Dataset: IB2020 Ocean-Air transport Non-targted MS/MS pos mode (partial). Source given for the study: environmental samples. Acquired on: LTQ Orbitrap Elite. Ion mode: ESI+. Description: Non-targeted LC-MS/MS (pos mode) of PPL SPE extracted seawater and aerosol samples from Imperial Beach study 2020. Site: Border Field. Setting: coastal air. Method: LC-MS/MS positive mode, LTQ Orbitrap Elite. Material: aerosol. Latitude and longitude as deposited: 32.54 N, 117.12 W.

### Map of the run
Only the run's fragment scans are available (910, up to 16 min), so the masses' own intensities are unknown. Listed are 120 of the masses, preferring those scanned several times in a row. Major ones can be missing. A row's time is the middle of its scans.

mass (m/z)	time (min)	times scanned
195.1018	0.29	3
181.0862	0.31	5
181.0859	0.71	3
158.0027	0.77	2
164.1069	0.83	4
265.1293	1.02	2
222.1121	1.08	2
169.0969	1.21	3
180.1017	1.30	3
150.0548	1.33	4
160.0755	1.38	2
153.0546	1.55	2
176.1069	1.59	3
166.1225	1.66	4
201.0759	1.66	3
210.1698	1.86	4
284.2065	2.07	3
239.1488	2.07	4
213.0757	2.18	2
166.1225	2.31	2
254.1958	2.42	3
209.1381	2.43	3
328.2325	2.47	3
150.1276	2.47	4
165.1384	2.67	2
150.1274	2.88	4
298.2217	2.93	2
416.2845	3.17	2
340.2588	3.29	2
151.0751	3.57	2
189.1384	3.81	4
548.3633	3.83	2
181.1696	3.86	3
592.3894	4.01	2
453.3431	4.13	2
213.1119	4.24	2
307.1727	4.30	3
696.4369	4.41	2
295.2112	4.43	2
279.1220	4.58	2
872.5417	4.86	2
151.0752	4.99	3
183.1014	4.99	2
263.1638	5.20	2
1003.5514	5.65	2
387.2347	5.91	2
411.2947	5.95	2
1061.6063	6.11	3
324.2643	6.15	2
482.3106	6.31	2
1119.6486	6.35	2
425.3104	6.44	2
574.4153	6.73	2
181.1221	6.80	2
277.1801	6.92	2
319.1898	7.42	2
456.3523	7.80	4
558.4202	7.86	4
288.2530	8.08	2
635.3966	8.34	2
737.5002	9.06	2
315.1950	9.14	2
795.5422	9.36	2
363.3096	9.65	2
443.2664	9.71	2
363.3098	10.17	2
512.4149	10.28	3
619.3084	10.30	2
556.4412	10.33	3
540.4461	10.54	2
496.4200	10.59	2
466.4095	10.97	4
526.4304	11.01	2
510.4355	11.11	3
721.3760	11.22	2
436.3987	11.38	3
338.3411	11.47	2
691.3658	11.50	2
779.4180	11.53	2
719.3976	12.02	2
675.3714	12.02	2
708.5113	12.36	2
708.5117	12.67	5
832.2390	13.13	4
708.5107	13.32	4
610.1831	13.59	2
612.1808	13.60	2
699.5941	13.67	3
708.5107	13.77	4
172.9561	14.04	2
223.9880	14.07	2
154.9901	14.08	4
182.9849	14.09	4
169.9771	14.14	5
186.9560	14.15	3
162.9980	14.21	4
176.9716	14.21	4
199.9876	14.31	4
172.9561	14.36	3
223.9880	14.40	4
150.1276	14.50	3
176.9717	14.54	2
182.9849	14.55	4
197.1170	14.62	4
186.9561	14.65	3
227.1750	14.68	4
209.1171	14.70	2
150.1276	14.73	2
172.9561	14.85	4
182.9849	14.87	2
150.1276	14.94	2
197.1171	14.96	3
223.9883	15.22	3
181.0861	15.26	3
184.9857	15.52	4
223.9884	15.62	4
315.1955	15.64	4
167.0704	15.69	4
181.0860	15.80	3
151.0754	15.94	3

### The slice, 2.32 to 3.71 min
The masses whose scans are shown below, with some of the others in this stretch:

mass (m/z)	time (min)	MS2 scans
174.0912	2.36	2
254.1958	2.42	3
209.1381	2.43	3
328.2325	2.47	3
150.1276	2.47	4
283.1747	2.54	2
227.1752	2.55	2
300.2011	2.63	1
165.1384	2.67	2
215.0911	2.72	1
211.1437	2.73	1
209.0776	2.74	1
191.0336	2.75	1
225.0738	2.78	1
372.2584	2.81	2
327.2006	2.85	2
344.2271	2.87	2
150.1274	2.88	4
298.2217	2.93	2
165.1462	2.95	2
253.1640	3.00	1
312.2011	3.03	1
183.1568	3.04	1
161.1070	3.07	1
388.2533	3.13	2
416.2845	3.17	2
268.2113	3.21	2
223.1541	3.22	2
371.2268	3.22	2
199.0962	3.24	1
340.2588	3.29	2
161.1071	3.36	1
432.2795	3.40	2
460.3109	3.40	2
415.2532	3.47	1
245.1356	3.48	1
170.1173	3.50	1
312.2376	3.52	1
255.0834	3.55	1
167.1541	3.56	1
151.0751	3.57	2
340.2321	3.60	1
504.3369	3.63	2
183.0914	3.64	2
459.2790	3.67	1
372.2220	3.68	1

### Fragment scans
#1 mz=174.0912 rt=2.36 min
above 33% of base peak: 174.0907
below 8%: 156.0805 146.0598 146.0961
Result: Ion C11H12NO+, likely [M+H]+ of C11H11NO; structure open.
Peak formulas, by exact mass:
  174.0907 C11H12NO+ (precursor)
  156.0805 C11H10N+ loss of H2O
  146.0961 C10H12N+ loss of CO
  146.0598 C9H8NO+ loss of C2H4

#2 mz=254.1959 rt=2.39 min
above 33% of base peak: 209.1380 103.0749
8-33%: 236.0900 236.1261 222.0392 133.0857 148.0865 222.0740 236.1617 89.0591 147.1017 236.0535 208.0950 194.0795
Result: Ion C11H28NO5+, likely [M+NH4]+ of C11H24O5; structure open. Likely class: Organooxygen compounds.
Chance of each structure for C11H24O5 [M+NH4]+:
  1-[2-[2-(2-ethoxyethoxy)ethoxy]ethoxy]-2-methoxyethane, CCOCCOCCOCCOCCOC, p=0.15
  none of these, p=0.85
Peak formulas, by exact mass:
  209.1380 C9H21O5+ loss of C2H7N
  133.0857 C6H13O3+
  103.0749 C5H11O2+
  89.0591 C4H9O2+

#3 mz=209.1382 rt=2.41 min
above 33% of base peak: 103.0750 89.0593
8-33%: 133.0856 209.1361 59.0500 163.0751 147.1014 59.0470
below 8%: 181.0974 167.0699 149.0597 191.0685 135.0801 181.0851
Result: [M+H]+ of C9H20O5, probably COCCOCCOCCOCCO. Likely class: Organooxygen compounds.
Chance of each structure for C9H20O5 [M+H]+:
  COCCOCCOCCOCCO, p=0.80
  none of these, p=0.20
Peak formulas, by exact mass:
  209.1361 C9H21O5+ (precursor)
  147.1014 C7H15O3+ from *CCOCCOCCOC
  133.0856 C6H13O3+ loss of C3H8O2
  103.0750 C5H11O2+ from *CCOCCOC
  89.0593 C4H9O2+
  59.0500 C3H7O+

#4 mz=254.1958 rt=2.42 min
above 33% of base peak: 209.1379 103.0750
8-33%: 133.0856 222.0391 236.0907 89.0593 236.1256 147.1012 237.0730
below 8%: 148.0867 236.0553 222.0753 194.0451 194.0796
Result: Ion C11H28NO5+, likely [M+NH4]+ of C11H24O5; structure open. Likely class: Organooxygen compounds.
Chance of each structure for C11H24O5 [M+NH4]+:
  1-[2-[2-(2-ethoxyethoxy)ethoxy]ethoxy]-2-methoxyethane, CCOCCOCCOCCOCCOC, p=0.15
  none of these, p=0.85
Peak formulas, by exact mass:
  209.1379 C9H21O5+ loss of C2H7N
  133.0856 C6H13O3+
  103.0750 C5H11O2+
  89.0593 C4H9O2+

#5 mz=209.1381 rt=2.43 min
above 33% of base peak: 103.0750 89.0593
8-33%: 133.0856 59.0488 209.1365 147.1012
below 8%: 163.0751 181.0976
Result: [M+H]+ of C9H20O5, probably COCCOCCOCCOCCO. Likely class: Organooxygen compounds.
Chance of each structure for C9H20O5 [M+H]+:
  COCCOCCOCCOCCO, p=0.81
  none of these, p=0.19
Peak formulas, by exact mass:
  209.1365 C9H21O5+ (precursor)
  147.1012 C7H15O3+ from *CCOCCOCCOC
  133.0856 C6H13O3+ loss of C3H8O2
  103.0750 C5H11O2+ from *CCOCCOC
  89.0593 C4H9O2+
  59.0488 C3H7O+

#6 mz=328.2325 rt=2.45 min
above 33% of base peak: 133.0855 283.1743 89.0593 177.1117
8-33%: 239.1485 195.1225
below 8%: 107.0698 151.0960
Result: Ion C14H34NO7+, likely [M+NH4]+ of C14H30O7; structure open. Likely class: Organooxygen compounds.
Chance of each structure for C14H30O7 [M+NH4]+:
  CCOCCOCCOCCOCCOCCOCCO, p=0.61
  none of these, p=0.39
Peak formulas, by exact mass:
  283.1743 C12H27O7+ loss of C2H7N
  239.1485 C10H23O6+ loss of C4H11NO
  195.1225 C8H19O5+
  177.1117 C8H17O4+
  151.0960 C6H15O4+
  133.0855 C6H13O3+
  107.0698 C4H11O3+
  89.0593 C4H9O2+

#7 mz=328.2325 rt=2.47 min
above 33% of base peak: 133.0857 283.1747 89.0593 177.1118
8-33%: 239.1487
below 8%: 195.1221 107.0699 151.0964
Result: Ion C14H34NO7+, likely [M+NH4]+ of C14H30O7; structure open. Likely class: Organooxygen compounds.
Chance of each structure for C14H30O7 [M+NH4]+:
  CCOCCOCCOCCOCCOCCOCCO, p=0.61
  none of these, p=0.39
Peak formulas, by exact mass:
  283.1747 C12H27O7+ loss of C2H7N
  239.1487 C10H23O6+ loss of C4H11NO
  195.1221 C8H19O5+
  177.1118 C8H17O4+
  151.0964 C6H15O4+
  133.0857 C6H13O3+
  107.0699 C4H11O3+
  89.0593 C4H9O2+

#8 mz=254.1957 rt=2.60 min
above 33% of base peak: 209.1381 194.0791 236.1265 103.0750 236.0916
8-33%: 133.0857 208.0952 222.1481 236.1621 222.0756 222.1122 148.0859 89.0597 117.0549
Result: Best ion formula, uncertain: C11H28NO5+. A better scan would help confirm this.

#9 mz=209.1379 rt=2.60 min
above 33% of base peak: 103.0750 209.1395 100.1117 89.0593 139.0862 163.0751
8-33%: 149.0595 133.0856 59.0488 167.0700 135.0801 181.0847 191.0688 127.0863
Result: [M+H]+ of C9H20O5; best candidate, uncertain: COCCOCCOCCOCCO.

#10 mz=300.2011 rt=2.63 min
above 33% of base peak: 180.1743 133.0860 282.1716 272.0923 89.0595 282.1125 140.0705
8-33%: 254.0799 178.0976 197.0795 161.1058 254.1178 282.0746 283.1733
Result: Best ion formula, uncertain: C12H30NO7+. A better scan would help confirm this.

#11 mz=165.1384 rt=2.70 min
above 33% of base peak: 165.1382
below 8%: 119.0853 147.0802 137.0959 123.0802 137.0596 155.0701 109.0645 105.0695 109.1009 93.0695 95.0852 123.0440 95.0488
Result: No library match. No confident formula. By mass alone: 119.0853 C9H11+, 109.1009 C8H13+, 105.0695 C8H9+, 95.0852 C7H11+, 93.0695 C7H9+.

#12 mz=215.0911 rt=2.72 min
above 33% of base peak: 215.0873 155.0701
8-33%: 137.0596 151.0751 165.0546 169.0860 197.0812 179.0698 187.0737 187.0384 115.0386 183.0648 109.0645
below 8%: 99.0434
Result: Ion C10H15O5+, likely [M+H]+ of C10H14O5; structure open.
Peak formulas, by exact mass:
  197.0812 C10H13O4+ loss of H2O
  183.0648 C9H11O4+ loss of CH4O
  179.0698 C10H11O3+ loss of 2 H2O
  169.0860 C9H13O3+ loss of CH2O2
  165.0546 C9H9O3+
  155.0701 C8H11O3+ loss of C2H4O2
  151.0751 C9H11O2+ loss of CH2O2 + H2O
  137.0596 C8H9O2+ loss of C2H6O3
  115.0386 C5H7O3+
  109.0645 C7H9O+
  99.0434 C5H7O2+

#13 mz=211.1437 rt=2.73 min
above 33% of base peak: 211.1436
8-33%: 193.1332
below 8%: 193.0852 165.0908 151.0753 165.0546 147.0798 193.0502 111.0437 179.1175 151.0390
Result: Composition C11H19N2O2+; not identified further.
Peak formulas, by exact mass:
  211.1436 C11H19N2O2+ (precursor)
  193.1332 C11H17N2O+ loss of H2O
  179.1175 C10H15N2O+ loss of CH4O
  165.0908 C10H13O2+ loss of CH6N2
  151.0753 C9H11O2+ loss of C2H8N2
  147.0798 C10H11O+
  111.0437 C6H7O2+

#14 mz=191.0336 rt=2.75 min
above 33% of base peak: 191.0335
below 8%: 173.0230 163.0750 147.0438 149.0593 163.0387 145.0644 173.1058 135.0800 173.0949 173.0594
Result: Ion C10H7O4+, likely [M+H]+ of C10H6O4; structure open.
Chance of each structure for C10H6O4 [M+H]+:
  Coumarin-3-carboxylic acid, O=C(O)c1cc2ccccc2oc1=O, p=0.18
  Chromone-3-carboxylic acid, O=C(O)c1coc2ccccc2c1=O, p=0.16
  none of these, p=0.66
Peak formulas, by exact mass:
  191.0335 C10H7O4+ (precursor)
  163.0387 C9H7O3+ loss of CO
  147.0438 C9H7O2+ loss of CO2

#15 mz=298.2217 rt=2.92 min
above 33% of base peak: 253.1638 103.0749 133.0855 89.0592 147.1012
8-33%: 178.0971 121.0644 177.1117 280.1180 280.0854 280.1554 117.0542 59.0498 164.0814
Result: Ion C13H32NO6+, likely [M+NH4]+ of C13H28O6; structure open. Likely class: Organooxygen compounds.
Peak formulas, by exact mass:
  253.1638 C11H25O6+ loss of C2H7N
  147.1012 C7H15O3+
  133.0855 C6H13O3+
  121.0644 C8H9O+
  117.0542 C5H9O3+
  103.0749 C5H11O2+
  89.0592 C4H9O2+
  59.0498 C3H7O+

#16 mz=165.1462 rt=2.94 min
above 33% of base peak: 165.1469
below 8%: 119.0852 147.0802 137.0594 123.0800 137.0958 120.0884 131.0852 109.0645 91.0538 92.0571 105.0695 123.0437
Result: Best ion formula, uncertain: C11H18N+. What was isolated is the M+1 isotope of that ion.

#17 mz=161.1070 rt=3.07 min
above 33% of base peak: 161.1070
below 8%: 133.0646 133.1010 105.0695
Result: Ion C10H13N2+, likely [M+H]+ of C10H12N2; structure open.

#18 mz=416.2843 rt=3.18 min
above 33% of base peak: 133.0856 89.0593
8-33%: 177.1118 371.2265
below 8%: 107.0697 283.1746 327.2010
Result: Ion C18H42NO9+, likely [M+NH4]+ of C18H38O9; structure open. Likely class: Organooxygen compounds.
Chance of each structure for C18H38O9 [M+NH4]+:
  3,6,9,12,15,18,21,24-octaoxahexacosan-1-ol, CCOCCOCCOCCOCCOCCOCCOCCOCCO, p=0.41
  none of these, p=0.59
Peak formulas, by exact mass:
  371.2265 C16H35O9+ loss of C2H7N
  327.2010 C14H31O8+ loss of C4H11NO
  283.1746 C12H27O7+
  177.1118 C8H17O4+
  133.0856 C6H13O3+
  107.0697 C4H11O3+
  89.0593 C4H9O2+

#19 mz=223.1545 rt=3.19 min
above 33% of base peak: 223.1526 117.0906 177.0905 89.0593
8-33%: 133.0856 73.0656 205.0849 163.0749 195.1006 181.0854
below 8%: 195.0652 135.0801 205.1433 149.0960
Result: [M+H]+ of C10H22O5, probably 3,6,9,12-Tetraoxatetradecan-1-ol, CCOCCOCCOCCOCCO.

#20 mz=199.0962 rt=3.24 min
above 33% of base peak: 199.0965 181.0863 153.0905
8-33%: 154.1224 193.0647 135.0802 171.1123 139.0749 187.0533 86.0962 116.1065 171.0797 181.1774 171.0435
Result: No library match. No confident formula. Mass differences fit H2O to 181.0863, CH2O2 to 153.0905, C2H4O2 to 139.0749, CH2O2 + H2O to 135.0802. By mass alone: 153.0905 C9H13O2+, 139.0749 C8H11O2+, 135.0802 C9H11O+.

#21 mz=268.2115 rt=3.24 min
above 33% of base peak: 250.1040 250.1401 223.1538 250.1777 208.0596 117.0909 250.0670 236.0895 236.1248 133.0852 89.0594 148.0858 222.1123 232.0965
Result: Best ion formula, uncertain: C12H30NO5+. A better scan would help confirm this.

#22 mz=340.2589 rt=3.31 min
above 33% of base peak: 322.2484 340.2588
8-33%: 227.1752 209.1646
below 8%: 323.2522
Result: [M+H]+ of C18H33N3O3, probably O=C1CCCCCNC(=O)CCCCCNC(=O)CCCCCN1. Likely class: Lactams.
Chance of each structure for C18H33N3O3 [M+H]+:
  O=C1CCCCCNC(=O)CCCCCNC(=O)CCCCCN1, p=0.75
  none of these, p=0.25
Peak formulas, by exact mass:
  340.2588 C18H34N3O3+ (precursor)
  322.2484 C18H32N3O2+ loss of H2O
  227.1752 C12H23N2O2+
  209.1646 C12H21N2O+

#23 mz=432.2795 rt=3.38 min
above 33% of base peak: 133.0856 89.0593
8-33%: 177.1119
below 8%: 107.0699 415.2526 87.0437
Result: [M+NH4]+ of C18H38O10, probably Nonaethylene glycol, OCCOCCOCCOCCOCCOCCOCCOCCOCCO. Likely class: Organooxygen compounds.
Chance of each structure for C18H38O10 [M+NH4]+:
  Nonaethylene glycol, OCCOCCOCCOCCOCCOCCOCCOCCOCCO, p=0.88
  none of these, p=0.12
Peak formulas, by exact mass:
  415.2526 C18H39O10+ loss of NH3
  177.1119 C8H17O4+ from *CCOCCOCCOCCO
  133.0856 C6H13O3+ from *CCOCCOCCO
  107.0699 C4H11O3+ from *OCCOCCO
  89.0593 C4H9O2+ from *CCOCCO
  87.0437 C4H7O2+

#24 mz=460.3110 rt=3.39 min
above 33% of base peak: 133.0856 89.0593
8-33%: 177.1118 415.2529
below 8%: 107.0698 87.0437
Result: [M+NH4]+ of C20H42O10; best candidate, uncertain: PEG-10EO, CCOCCOCCOCCOCCOCCOCCOCCOCCOCCO. Likely class: Organooxygen compounds.
Chance of each structure for C20H42O10 [M+NH4]+:
  PEG-10EO, CCOCCOCCOCCOCCOCCOCCOCCOCCOCCO, p=0.54
  none of these, p=0.46
Peak formulas, by exact mass:
  415.2529 C18H39O10+ loss of C2H7N
  177.1118 C8H17O4+
  133.0856 C6H13O3+
  107.0698 C4H11O3+
  89.0593 C4H9O2+
  87.0437 C4H7O2+

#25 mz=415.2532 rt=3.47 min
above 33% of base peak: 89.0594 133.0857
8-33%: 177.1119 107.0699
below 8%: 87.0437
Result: Elutes with scan 23, and the two masses fit one molecule, C18H38O10, as [M+NH4]+ there and [M+H]+ here. [M+H]+ of C18H38O10: Nonaethylene glycol, OCCOCCOCCOCCOCCOCCOCCOCCOCCO, or an isomer much like it. Likely class: Organooxygen compounds.
Chance of each structure for C18H38O10 [M+H]+:
  Nonaethylene glycol, OCCOCCOCCOCCOCCOCCOCCOCCOCCO, p=0.46
  none of these, p=0.54
Peak formulas, by exact mass:
  177.1119 C8H17O4+
  133.0857 C6H13O3+
  107.0699 C4H11O3+
  89.0594 C4H9O2+
  87.0437 C4H7O2+

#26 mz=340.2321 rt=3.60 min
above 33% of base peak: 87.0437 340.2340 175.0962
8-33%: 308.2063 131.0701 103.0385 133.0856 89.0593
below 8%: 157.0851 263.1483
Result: Best ion formula, uncertain: C15H34NO7+. A better scan would help confirm this.
Peak formulas, by exact mass:
  340.2340 C15H34NO7+ (precursor)
  308.2063 C14H30NO6+ loss of CH4O
  263.1483 C12H23O6+
  175.0962 C8H15O4+
  157.0851 C8H13O3+
  133.0856 C6H13O3+
  131.0701 C6H11O3+
  103.0385 C4H7O3+
  89.0593 C4H9O2+
  87.0437 C4H7O2+

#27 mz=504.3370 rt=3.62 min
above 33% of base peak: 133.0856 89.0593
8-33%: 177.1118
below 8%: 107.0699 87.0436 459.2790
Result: [M+NH4]+ of C22H46O11; best candidate, uncertain: CCOCCOCCOCCOCCOCCOCCOCCOCCOCCOCCO. Likely class: Organooxygen compounds.
Chance of each structure for C22H46O11 [M+NH4]+:
  CCOCCOCCOCCOCCOCCOCCOCCOCCOCCOCCO, p=0.64
  OCCOCCOCCOCCOCCCCOCCOCCOCCOCCOCCO, p=0.03
  none of these, p=0.33
Peak formulas, by exact mass:
  459.2790 C20H43O11+ loss of C2H7N
  177.1118 C8H17O4+
  133.0856 C6H13O3+
  107.0699 C4H11O3+
  89.0593 C4H9O2+
  87.0436 C4H7O2+

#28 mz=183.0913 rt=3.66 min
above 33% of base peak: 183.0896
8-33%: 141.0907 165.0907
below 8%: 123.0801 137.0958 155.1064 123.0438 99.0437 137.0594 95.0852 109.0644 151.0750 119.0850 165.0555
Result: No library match. No confident formula. By mass alone: 119.0850 C9H11+, 95.0852 C7H11+.

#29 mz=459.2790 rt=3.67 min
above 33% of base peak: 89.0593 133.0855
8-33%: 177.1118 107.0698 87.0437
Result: [M+H]+ of C20H42O11, probably decaethylene glycol, OCCOCCOCCOCCOCCOCCOCCOCCOCCOCCO. Likely class: Organooxygen compounds.
Chance of each structure for C20H42O11 [M+H]+:
  decaethylene glycol, OCCOCCOCCOCCOCCOCCOCCOCCOCCOCCO, p=0.70
  none of these, p=0.30
Peak formulas, by exact mass:
  177.1118 C8H17O4+ from *CCOCCOCCOCCO
  133.0855 C6H13O3+ from *CCOCCOCCO
  107.0698 C4H11O3+ from *OCCOCCO
  89.0593 C4H9O2+ from *CCOCCO
  87.0437 C4H7O2+

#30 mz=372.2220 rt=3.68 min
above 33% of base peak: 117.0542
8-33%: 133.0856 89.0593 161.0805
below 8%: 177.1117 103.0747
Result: [M+NH4]+ of C15H30O9, probably COC(=O)COCCOCCOCCOCCOCCOCCO. Likely class: Carboxylic acids and derivatives.
Chance of each structure for C15H30O9 [M+NH4]+:
  COC(=O)COCCOCCOCCOCCOCCOCCO, p=0.73
  O=C(O)CCOCCOCCOCCOCCOCCOCCO, p=0.05
  none of these, p=0.22
Peak formulas, by exact mass:
  177.1117 C8H17O4+ from *CCOCCOCCOCCO
  161.0805 C7H13O4+
  133.0856 C6H13O3+ from *CCOCCOCCO
  117.0542 C5H9O3+
  103.0747 C5H11O2+
  89.0593 C4H9O2+ from *CCOCCO

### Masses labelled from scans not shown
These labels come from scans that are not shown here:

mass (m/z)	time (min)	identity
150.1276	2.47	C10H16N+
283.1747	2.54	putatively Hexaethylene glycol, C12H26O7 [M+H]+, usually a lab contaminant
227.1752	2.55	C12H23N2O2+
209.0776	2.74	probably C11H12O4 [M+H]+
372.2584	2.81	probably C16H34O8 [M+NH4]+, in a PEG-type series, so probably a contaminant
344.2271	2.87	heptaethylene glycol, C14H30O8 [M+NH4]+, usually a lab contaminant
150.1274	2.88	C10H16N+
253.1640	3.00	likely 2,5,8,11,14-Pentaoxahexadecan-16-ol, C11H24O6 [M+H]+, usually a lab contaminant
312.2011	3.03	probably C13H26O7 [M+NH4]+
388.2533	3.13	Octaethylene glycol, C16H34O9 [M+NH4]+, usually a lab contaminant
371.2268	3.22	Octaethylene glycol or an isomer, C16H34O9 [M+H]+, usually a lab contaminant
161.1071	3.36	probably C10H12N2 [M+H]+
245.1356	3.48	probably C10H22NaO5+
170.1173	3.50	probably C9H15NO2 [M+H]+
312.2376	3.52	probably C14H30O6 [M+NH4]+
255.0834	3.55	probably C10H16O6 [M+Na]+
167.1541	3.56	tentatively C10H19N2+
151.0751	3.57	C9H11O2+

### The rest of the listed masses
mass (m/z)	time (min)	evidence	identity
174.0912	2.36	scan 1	probably C11H11NO [M+H]+
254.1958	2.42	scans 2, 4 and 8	probably C11H24O5 [M+NH4]+
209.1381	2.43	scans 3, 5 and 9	likely COCCOCCOCCOCCO, C9H20O5 [M+H]+, usually a lab contaminant
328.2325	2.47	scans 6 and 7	probably C14H30O7 [M+NH4]+, in a PEG-type series, so probably a contaminant
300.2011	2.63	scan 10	tentatively C12H30NO7+
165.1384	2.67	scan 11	unassigned
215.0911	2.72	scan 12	probably C10H14O5 [M+H]+
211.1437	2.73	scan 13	C11H19N2O2+
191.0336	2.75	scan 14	probably C10H6O4 [M+H]+
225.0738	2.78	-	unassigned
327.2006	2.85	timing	probably [M+H]+ of the molecule that gives 344.2271 (heptaethylene glycol), usually a lab contaminant
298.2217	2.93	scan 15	probably C13H28O6 [M+NH4]+
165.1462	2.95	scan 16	perhaps an isotope peak of C11H18N+
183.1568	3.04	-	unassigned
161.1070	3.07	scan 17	probably C10H12N2 [M+H]+
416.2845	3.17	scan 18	probably C18H38O9 [M+NH4]+, in a PEG-type series, so probably a contaminant
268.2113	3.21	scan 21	tentatively C12H30NO5+
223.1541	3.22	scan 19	likely 3,6,9,12-Tetraoxatetradecan-1-ol, C10H22O5 [M+H]+, usually a lab contaminant
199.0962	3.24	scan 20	unassigned
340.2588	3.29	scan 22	likely O=C1CCCCCNC(=O)CCCCCNC(=O)CCCCCN1, C18H33N3O3 [M+H]+, usually a lab contaminant
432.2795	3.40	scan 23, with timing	probably [M+NH4]+ of the molecule that gives 415.2532 (Nonaethylene glycol or an isomer), usually a lab contaminant
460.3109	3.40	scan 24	tentatively PEG-10EO, C20H42O10 [M+NH4]+, usually a lab contaminant
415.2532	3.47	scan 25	Nonaethylene glycol or an isomer, C18H38O10 [M+H]+, usually a lab contaminant
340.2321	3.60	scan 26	tentatively C15H34NO7+
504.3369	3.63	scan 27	tentatively CCOCCOCCOCCOCCOCCOCCOCCOCCOCCOCCO, C22H46O11 [M+NH4]+, usually a lab contaminant
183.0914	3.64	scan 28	unassigned
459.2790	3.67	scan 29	likely decaethylene glycol, C20H42O11 [M+H]+, usually a lab contaminant
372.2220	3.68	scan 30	likely COC(=O)COCCOCCOCCOCCOCCOCCO, C15H30O9 [M+NH4]+, usually a lab contaminant

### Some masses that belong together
- At 2.87 min, 2 masses probably come from one molecule, heptaethylene glycol (C14H30O8), usually a lab contaminant: 344.2271 [M+NH4]+ and 327.2006 [M+H]+.
- At 3.47 min, 2 masses probably come from one molecule, Nonaethylene glycol or an isomer (C18H38O10), usually a lab contaminant: 415.2532 [M+H]+ and 432.2795 [M+NH4]+.